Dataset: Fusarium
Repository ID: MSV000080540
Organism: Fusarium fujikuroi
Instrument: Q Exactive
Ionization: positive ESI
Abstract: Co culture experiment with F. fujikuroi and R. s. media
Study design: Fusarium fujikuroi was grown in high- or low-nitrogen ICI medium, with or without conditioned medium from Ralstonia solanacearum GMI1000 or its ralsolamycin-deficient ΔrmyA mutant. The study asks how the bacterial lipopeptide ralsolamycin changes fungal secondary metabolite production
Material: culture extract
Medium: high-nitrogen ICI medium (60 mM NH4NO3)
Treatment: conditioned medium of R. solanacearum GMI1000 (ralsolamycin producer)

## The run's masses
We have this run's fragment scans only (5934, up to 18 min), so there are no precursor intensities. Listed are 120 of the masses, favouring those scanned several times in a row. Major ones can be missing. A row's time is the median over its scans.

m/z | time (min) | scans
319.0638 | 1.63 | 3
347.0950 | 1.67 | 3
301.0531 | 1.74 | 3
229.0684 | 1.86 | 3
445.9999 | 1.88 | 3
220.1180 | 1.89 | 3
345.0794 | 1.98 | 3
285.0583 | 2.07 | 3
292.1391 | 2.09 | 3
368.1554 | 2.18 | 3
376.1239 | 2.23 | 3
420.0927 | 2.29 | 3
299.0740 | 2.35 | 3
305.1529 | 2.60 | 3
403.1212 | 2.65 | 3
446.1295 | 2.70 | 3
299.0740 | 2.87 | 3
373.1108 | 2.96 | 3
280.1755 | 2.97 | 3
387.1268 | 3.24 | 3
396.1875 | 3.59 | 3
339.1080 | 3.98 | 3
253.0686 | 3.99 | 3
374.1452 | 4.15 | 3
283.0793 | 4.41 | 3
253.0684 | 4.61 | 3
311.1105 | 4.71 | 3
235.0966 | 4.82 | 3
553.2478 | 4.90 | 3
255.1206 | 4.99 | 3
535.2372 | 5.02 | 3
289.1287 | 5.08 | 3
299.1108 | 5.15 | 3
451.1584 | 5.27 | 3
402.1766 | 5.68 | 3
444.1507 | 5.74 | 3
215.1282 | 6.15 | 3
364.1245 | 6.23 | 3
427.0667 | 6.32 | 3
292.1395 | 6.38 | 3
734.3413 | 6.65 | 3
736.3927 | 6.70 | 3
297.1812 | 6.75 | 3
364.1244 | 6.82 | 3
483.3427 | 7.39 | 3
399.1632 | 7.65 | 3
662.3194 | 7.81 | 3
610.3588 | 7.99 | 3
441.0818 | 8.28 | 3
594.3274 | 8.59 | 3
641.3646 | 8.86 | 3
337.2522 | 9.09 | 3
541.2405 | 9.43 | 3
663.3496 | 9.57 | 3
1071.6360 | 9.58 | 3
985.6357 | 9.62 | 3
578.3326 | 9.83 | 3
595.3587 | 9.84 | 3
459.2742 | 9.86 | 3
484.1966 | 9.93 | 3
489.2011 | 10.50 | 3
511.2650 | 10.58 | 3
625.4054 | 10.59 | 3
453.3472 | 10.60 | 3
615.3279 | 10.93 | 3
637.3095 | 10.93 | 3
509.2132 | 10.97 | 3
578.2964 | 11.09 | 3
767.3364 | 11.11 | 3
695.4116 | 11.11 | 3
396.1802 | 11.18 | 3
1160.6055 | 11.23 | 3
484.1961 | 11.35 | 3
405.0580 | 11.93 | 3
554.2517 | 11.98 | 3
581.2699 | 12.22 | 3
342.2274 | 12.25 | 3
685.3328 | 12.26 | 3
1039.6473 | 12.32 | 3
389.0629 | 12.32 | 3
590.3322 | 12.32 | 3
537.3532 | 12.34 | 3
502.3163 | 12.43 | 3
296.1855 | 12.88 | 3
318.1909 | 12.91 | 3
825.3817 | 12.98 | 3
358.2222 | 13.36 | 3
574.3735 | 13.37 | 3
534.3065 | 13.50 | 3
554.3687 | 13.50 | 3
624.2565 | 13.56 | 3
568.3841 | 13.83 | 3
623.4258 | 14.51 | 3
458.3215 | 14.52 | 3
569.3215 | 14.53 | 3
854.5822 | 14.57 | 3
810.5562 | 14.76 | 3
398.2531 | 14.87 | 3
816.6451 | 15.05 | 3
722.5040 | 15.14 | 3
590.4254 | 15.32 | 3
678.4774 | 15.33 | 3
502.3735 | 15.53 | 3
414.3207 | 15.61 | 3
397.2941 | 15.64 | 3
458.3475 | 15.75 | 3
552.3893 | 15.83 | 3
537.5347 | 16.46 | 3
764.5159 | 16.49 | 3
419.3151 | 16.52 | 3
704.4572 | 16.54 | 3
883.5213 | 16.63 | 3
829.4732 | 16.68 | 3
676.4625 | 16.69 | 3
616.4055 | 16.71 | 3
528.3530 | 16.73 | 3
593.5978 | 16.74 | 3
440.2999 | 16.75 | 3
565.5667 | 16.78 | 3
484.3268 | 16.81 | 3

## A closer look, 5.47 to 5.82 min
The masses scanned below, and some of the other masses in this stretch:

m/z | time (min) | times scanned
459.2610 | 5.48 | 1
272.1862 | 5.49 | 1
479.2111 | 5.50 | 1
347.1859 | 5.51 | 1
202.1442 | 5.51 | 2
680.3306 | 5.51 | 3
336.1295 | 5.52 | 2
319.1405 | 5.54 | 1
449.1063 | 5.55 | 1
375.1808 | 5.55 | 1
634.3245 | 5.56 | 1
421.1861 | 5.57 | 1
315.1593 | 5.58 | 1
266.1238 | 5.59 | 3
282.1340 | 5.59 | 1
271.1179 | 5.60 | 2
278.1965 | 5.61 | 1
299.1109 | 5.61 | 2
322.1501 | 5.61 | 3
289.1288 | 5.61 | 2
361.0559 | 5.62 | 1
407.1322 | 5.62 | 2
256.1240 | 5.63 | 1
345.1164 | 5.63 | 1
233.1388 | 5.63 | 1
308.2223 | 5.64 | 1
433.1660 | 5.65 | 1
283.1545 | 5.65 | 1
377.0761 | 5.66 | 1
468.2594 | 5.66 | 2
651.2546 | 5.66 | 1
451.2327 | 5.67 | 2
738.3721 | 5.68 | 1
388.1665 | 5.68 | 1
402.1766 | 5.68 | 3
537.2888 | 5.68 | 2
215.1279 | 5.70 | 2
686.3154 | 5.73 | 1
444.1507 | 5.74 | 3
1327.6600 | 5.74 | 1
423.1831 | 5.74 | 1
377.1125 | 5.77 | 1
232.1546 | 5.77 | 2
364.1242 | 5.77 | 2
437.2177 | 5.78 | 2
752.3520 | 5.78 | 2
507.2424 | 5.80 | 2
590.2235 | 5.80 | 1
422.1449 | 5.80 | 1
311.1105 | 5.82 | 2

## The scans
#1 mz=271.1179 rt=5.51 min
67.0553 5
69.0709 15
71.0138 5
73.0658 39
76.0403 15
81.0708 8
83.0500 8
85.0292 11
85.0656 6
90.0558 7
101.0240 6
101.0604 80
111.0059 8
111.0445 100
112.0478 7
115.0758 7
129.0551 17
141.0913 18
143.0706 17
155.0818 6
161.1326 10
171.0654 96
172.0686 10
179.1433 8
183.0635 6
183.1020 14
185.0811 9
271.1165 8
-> By mass alone: 155.0818 C7H11N2O2+, 141.0913 C8H13O2+, 129.0551 C6H9O3+, 115.0758 C6H11O2+, 111.0445 C6H7O2+, 101.0604 C5H9O2+, 101.0240 C4H5O3+, 90.0558 C3H8NO2+, 85.0656 C5H9O+, 85.0292 C4H5O2+, 83.0500 C5H7O+, 81.0708 C6H9+, 76.0403 C2H6NO2+. No formula scored well. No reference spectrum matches.

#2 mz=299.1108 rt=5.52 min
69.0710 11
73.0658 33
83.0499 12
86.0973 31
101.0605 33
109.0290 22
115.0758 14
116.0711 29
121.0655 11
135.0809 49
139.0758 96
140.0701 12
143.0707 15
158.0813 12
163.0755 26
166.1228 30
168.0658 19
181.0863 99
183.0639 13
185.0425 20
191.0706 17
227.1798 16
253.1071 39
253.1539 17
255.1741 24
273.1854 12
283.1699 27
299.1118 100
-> Losses from the precursor: CH2O2 to 253.1071. By mass alone: 135.0809 C9H11O+, 121.0655 C8H9O+, 116.0711 C5H10NO2+, 115.0758 C6H11O2+, 109.0290 C6H5O2+, 101.0605 C5H9O2+, 86.0973 C5H12N+, 83.0499 C5H7O+. Possible markers: 86.0973 (leucine or isoleucine immonium). No formula scored well. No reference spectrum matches.

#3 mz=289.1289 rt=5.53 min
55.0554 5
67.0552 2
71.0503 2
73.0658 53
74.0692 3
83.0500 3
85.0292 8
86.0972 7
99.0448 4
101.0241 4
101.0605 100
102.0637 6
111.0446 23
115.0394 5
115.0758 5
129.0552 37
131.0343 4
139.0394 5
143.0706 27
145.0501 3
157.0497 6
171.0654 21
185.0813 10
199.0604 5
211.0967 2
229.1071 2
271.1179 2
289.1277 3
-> By mass alone: 129.0552 C6H9O3+, 115.0758 C6H11O2+, 111.0446 C6H7O2+, 101.0605 C5H9O2+, 86.0972 C5H12N+, 85.0292 C4H5O2+. No formula scored well. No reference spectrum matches.

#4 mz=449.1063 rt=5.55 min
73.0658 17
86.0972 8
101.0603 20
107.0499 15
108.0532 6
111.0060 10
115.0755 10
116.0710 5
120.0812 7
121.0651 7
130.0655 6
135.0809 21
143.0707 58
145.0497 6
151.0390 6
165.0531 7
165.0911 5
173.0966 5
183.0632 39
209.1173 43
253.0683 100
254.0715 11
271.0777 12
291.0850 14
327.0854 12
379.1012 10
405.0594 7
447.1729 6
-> By mass alone: 135.0809 C9H11O+, 130.0655 C9H8N+, 121.0651 C8H9O+, 120.0812 C8H10N+, 116.0710 C5H10NO2+, 115.0755 C6H11O2+, 107.0499 C7H7O+, 101.0603 C5H9O2+, 86.0972 C5H12N+. No formula scored well. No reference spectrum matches.

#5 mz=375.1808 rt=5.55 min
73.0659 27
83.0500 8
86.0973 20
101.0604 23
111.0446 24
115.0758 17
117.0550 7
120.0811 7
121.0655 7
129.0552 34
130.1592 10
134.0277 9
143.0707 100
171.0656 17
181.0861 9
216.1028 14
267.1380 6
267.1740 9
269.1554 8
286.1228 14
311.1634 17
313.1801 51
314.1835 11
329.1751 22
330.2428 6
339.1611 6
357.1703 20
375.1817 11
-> By mass alone: 130.1592 C8H20N+, 129.0552 C6H9O3+, 121.0655 C8H9O+, 120.0811 C8H10N+, 117.0550 C5H9O3+, 115.0758 C6H11O2+, 111.0446 C6H7O2+, 101.0604 C5H9O2+, 86.0973 C5H12N+, 83.0500 C5H7O+. Possible markers: 86.0973 (leucine or isoleucine immonium). No formula scored well. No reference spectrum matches.

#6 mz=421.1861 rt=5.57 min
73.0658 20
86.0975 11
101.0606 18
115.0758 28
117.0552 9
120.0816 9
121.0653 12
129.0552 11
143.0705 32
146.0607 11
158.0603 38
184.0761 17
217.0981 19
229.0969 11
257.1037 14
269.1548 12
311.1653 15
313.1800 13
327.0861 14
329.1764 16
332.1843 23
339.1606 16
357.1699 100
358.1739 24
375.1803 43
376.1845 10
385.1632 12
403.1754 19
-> By mass alone: 129.0552 C6H9O3+, 121.0653 C8H9O+, 120.0816 C8H10N+, 117.0552 C5H9O3+, 115.0758 C6H11O2+, 101.0606 C5H9O2+. No formula scored well. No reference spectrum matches.

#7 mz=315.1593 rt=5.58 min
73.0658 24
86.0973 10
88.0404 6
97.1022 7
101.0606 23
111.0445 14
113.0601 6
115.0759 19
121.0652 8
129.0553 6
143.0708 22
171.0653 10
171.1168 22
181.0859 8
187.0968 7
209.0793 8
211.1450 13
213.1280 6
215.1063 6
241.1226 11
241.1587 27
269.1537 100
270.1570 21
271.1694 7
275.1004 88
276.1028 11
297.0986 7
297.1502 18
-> Likely formula C19H22O4 ([M+H]+, ion C19H23O4+).
Peaks:
73.0658 C4H9O+
97.1022 C7H13+
101.0606 C5H9O2+
111.0445 C6H7O2+
113.0601 C6H9O2+
115.0759 C6H11O2+
121.0652 C8H9O+
129.0553 C6H9O3+
171.0653 C8H11O4+
171.1168 C13H15+
181.0859 C10H13O3+
187.0968 C9H15O4+
213.1280 C15H17O+
241.1226 C16H17O2+ (loss of C3H6O2)
241.1587 C17H21O+ (loss of C2H2O3)
269.1537 C18H21O2+ (loss of CH2O2)
271.1694 C18H23O2+ (loss of CO2)
297.1502 C19H21O3+ (loss of H2O)

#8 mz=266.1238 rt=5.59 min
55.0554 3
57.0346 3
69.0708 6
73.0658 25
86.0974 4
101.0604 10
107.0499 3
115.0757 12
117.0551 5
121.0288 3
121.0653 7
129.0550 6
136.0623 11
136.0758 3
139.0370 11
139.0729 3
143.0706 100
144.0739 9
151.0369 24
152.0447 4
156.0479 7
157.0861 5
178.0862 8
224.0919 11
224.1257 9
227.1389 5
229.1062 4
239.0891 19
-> By mass alone: 136.0623 C5H6N5+, 129.0550 C6H9O3+, 115.0757 C6H11O2+, 101.0604 C5H9O2+. No formula scored well. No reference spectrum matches.

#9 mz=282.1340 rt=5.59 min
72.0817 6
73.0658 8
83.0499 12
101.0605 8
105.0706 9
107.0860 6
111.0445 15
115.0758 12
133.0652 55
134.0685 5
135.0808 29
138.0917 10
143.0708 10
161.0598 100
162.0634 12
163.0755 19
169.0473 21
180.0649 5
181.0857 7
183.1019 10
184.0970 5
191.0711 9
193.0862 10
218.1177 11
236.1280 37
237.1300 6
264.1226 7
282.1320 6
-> Best ion formula, uncertain: C14H20NO5+.
Peaks:
72.0817 C4H10N+
73.0658 C4H9O+
83.0499 C5H7O+
101.0605 C5H9O2+
105.0706 C8H9+
107.0860 C8H11+
111.0445 C6H7O2+
115.0758 C6H11O2+
133.0652 C9H9O+
135.0808 C9H11O+
138.0917 C8H12NO+
161.0598 C10H9O2+
163.0755 C10H11O2+
181.0857 C10H13O3+
183.1019 C10H15O3+ (loss of C4H5NO2)
184.0970 C9H14NO3+ (loss of C5H6O2)
191.0711 C11H11O3+ (loss of C3H9NO2)
193.0862 C11H13O3+ (loss of C3H7NO2)
218.1177 C13H16NO2+ (loss of CH2O2 + H2O)
236.1280 C13H18NO3+ (loss of CH2O2)
282.1320 C14H20NO5+ (precursor)

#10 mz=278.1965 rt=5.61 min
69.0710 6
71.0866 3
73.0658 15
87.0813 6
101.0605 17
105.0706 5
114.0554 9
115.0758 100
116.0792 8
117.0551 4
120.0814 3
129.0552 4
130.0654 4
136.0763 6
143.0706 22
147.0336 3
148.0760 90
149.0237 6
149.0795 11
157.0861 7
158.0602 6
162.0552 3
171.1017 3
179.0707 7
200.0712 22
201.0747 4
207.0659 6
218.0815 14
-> By mass alone: 115.0758 C6H11O2+, 101.0605 C5H9O2+, 87.0813 C5H11O+. Candidate ion formulas, none certain: C13H28NO5+, score 0.27. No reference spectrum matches.

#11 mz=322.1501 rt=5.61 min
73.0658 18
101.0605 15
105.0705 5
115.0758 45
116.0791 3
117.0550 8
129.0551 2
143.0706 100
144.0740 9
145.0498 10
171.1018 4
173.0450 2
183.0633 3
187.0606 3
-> Best ion formula, uncertain: C13H24NO8+.
Peaks:
73.0658 C4H9O+
101.0605 C5H9O2+
105.0705 C8H9+
115.0758 C6H11O2+
117.0550 C5H9O3+
145.0498 C6H9O4+

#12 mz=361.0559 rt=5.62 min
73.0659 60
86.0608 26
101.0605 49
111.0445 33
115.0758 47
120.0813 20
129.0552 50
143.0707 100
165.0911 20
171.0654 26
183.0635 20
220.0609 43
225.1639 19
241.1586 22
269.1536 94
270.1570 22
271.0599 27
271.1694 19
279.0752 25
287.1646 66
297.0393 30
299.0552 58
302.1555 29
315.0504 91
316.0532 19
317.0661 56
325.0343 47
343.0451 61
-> By mass alone: 129.0552 C6H9O3+, 120.0813 C8H10N+, 115.0758 C6H11O2+, 111.0445 C6H7O2+, 101.0605 C5H9O2+, 86.0608 C4H8NO+. Possible markers: 120.0813 (phenylalanine immonium). No formula scored well. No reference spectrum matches.

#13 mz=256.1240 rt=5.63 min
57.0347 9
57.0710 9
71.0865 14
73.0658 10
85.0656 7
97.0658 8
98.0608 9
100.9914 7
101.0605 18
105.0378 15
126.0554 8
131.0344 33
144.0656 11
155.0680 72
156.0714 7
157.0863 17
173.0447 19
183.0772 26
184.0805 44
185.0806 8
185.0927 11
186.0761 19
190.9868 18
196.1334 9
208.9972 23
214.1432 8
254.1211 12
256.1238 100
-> By mass alone: 97.0658 C6H9O+. No formula scored well. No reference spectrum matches.

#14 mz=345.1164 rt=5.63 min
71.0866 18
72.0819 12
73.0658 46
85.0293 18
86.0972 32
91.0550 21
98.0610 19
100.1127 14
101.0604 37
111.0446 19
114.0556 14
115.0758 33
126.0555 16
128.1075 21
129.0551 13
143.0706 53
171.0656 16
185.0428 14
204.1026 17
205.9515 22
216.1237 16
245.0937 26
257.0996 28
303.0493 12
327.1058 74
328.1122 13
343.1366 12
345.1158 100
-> By mass alone: 129.0551 C6H9O3+, 128.1075 C7H14NO+, 126.0555 C6H8NO2+, 115.0758 C6H11O2+, 114.0556 C5H8NO2+, 111.0446 C6H7O2+, 101.0604 C5H9O2+, 100.1127 C6H14N+, 98.0610 C5H8NO+, 91.0550 C7H7+, 86.0972 C5H12N+, 85.0293 C4H5O2+. Possible markers: 91.0550 (benzyl or tropylium), 86.0972 (leucine or isoleucine immonium). No formula scored well. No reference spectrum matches.

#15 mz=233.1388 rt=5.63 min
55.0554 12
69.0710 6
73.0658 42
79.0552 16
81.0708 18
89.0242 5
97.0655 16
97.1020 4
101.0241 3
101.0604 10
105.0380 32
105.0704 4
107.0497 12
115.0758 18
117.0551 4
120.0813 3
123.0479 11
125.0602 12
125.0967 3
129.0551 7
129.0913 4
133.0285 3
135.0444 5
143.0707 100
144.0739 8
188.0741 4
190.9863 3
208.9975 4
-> Best ion formula, uncertain: C11H21O5+. The call may need more than this one scan.
Peaks:
55.0554 C4H7+
69.0710 C5H9+
73.0658 C4H9O+
79.0552 C6H7+
81.0708 C6H9+
89.0242 C3H5O3+
97.0655 C6H9O+
97.1020 C7H13+
101.0604 C5H9O2+
105.0704 C8H9+
107.0497 C7H7O+
115.0758 C6H11O2+
125.0602 C7H9O2+
129.0551 C6H9O3+
129.0913 C7H13O2+
135.0444 C8H7O2+

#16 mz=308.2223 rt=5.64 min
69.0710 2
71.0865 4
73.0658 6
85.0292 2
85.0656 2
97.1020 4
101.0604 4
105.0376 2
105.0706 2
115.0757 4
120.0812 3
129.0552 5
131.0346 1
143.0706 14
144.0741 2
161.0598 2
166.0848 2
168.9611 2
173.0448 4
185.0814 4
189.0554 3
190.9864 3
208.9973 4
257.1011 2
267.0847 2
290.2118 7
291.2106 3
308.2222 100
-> Best ion formula, uncertain: C18H30NO3+. This scan alone may not settle the call.
Peaks:
69.0710 C5H9+
71.0865 C5H11+
73.0658 C4H9O+
85.0292 C4H5O2+
85.0656 C5H9O+
97.1020 C7H13+
101.0604 C5H9O2+
105.0706 C8H9+
115.0757 C6H11O2+
120.0812 C8H10N+
129.0552 C6H9O3+
161.0598 C10H9O2+
290.2118 C18H28NO2+ (loss of H2O)
308.2222 C18H30NO3+ (precursor)

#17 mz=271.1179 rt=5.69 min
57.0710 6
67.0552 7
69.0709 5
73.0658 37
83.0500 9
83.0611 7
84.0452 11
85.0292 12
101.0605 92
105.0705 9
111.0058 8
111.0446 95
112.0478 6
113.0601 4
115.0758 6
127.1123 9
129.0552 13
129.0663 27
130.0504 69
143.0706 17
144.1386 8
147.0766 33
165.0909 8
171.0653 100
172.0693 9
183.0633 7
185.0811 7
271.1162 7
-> By mass alone: 147.0766 C5H11N2O3+, 129.0663 C5H9N2O2+, 129.0552 C6H9O3+, 127.1123 C8H15O+, 115.0758 C6H11O2+, 111.0446 C6H7O2+, 105.0705 C8H9+, 101.0605 C5H9O2+, 85.0292 C4H5O2+, 84.0452 C4H6NO+, 83.0611 C4H7N2+, 83.0500 C5H7O+. No formula scored well. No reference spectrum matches.

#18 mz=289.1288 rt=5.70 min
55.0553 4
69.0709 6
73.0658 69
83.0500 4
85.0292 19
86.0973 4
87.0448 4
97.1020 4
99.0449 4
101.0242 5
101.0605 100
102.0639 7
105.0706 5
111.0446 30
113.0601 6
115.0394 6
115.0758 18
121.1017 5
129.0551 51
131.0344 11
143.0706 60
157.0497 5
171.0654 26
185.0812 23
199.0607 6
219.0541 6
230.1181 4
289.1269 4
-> By mass alone: 131.0344 C5H7O4+, 129.0551 C6H9O3+, 121.1017 C9H13+, 115.0758 C6H11O2+, 115.0394 C5H7O3+, 113.0601 C6H9O2+, 111.0446 C6H7O2+, 105.0706 C8H9+, 101.0605 C5H9O2+, 85.0292 C4H5O2+. No formula scored well. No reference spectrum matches.

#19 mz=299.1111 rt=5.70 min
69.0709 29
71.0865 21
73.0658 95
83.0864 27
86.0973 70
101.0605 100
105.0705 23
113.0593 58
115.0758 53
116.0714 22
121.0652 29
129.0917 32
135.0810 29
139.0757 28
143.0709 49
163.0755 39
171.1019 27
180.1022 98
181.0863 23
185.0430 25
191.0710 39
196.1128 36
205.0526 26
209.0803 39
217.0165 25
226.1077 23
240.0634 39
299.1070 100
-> By mass alone: 135.0810 C9H11O+, 129.0917 C7H13O2+, 121.0652 C8H9O+, 116.0714 C5H10NO2+, 115.0758 C6H11O2+, 105.0705 C8H9+, 101.0605 C5H9O2+, 86.0973 C5H12N+, 83.0864 C6H11+. Possible markers: 86.0973 (leucine or isoleucine immonium). No formula scored well. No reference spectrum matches.

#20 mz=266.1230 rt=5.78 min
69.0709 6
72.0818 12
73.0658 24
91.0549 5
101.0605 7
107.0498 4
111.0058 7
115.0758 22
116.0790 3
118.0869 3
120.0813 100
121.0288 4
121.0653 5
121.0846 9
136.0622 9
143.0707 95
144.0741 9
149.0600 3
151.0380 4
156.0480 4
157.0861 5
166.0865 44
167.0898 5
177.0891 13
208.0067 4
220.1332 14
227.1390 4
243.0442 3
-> Best ion formula, uncertain: C10H20NO7+. Another ion of the same compound would help confirm this.
Peaks:
69.0709 C5H9+
72.0818 C4H10N+
73.0658 C4H9O+
91.0549 C7H7+
101.0605 C5H9O2+
115.0758 C6H11O2+
120.0813 C8H10N+
121.0288 C7H5O2+
121.0653 C8H9O+
157.0861 C8H13O3+
166.0865 C9H12NO2+

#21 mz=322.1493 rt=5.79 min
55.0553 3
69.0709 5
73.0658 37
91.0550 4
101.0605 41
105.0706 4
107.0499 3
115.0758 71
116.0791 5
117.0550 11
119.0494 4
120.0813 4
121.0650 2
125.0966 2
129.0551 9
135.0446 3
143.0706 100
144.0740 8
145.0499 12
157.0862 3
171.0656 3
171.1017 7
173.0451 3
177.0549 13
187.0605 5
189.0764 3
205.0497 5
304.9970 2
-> Best ion formula, uncertain: C13H24NO8+.
Peaks:
69.0709 C5H9+
73.0658 C4H9O+
101.0605 C5H9O2+
115.0758 C6H11O2+
117.0550 C5H9O3+
119.0494 C8H7O+
129.0551 C6H9O3+
145.0499 C6H9O4+
171.1017 C9H15O3+
177.0549 C10H9O3+
187.0605 C8H11O5+
205.0497 C11H9O4+

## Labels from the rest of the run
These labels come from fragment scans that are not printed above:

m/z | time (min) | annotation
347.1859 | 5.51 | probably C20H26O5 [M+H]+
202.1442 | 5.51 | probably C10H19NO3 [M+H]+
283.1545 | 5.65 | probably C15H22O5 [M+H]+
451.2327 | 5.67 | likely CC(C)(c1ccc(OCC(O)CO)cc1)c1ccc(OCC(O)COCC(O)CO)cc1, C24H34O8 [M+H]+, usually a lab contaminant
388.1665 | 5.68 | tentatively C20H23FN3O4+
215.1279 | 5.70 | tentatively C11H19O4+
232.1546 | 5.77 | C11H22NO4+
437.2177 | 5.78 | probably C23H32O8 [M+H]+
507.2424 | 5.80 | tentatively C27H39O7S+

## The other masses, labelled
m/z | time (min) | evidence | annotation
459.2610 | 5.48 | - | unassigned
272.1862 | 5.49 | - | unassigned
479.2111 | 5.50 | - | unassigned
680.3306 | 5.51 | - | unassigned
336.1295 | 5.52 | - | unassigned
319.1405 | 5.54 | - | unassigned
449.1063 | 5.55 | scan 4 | unassigned
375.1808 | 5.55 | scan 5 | unassigned
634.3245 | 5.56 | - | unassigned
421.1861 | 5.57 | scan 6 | unassigned
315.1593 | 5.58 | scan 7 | probably C19H22O4 [M+H]+
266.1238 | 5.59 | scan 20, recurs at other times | tentatively C10H20NO7+ (perhaps background, or a peak's tail)
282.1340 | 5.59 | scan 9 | tentatively C14H20NO5+
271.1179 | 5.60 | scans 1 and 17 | unassigned
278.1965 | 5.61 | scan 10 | unassigned
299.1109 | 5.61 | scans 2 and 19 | unassigned
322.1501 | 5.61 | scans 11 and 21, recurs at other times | tentatively C13H24NO8+ (perhaps background, or a peak's tail)
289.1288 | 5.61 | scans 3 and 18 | unassigned
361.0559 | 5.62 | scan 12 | unassigned
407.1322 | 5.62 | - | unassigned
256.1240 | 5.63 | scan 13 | unassigned
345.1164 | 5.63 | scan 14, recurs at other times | unassigned (perhaps background, or a peak's tail)
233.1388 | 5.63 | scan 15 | tentatively C11H21O5+
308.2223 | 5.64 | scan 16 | tentatively C18H30NO3+
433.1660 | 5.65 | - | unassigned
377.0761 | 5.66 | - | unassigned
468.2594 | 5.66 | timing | probably [M+NH4]+ of the molecule that gives 451.2327 (C24H34O8), usually a lab contaminant
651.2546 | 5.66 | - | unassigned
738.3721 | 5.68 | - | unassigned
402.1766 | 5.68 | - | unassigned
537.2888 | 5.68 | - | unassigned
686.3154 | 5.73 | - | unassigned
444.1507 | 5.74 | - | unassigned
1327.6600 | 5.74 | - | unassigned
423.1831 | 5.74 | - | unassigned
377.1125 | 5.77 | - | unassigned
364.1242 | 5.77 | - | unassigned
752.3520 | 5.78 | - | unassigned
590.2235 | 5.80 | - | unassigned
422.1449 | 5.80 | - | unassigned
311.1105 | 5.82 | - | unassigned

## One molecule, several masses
- At 5.67 min, 2 masses probably come from one molecule, likely CC(C)(c1ccc(OCC(O)CO)cc1)c1ccc(OCC(O)COCC(O)CO)cc1 (C24H34O8), usually a lab contaminant: 451.2327 [M+H]+ and 468.2594 [M+NH4]+.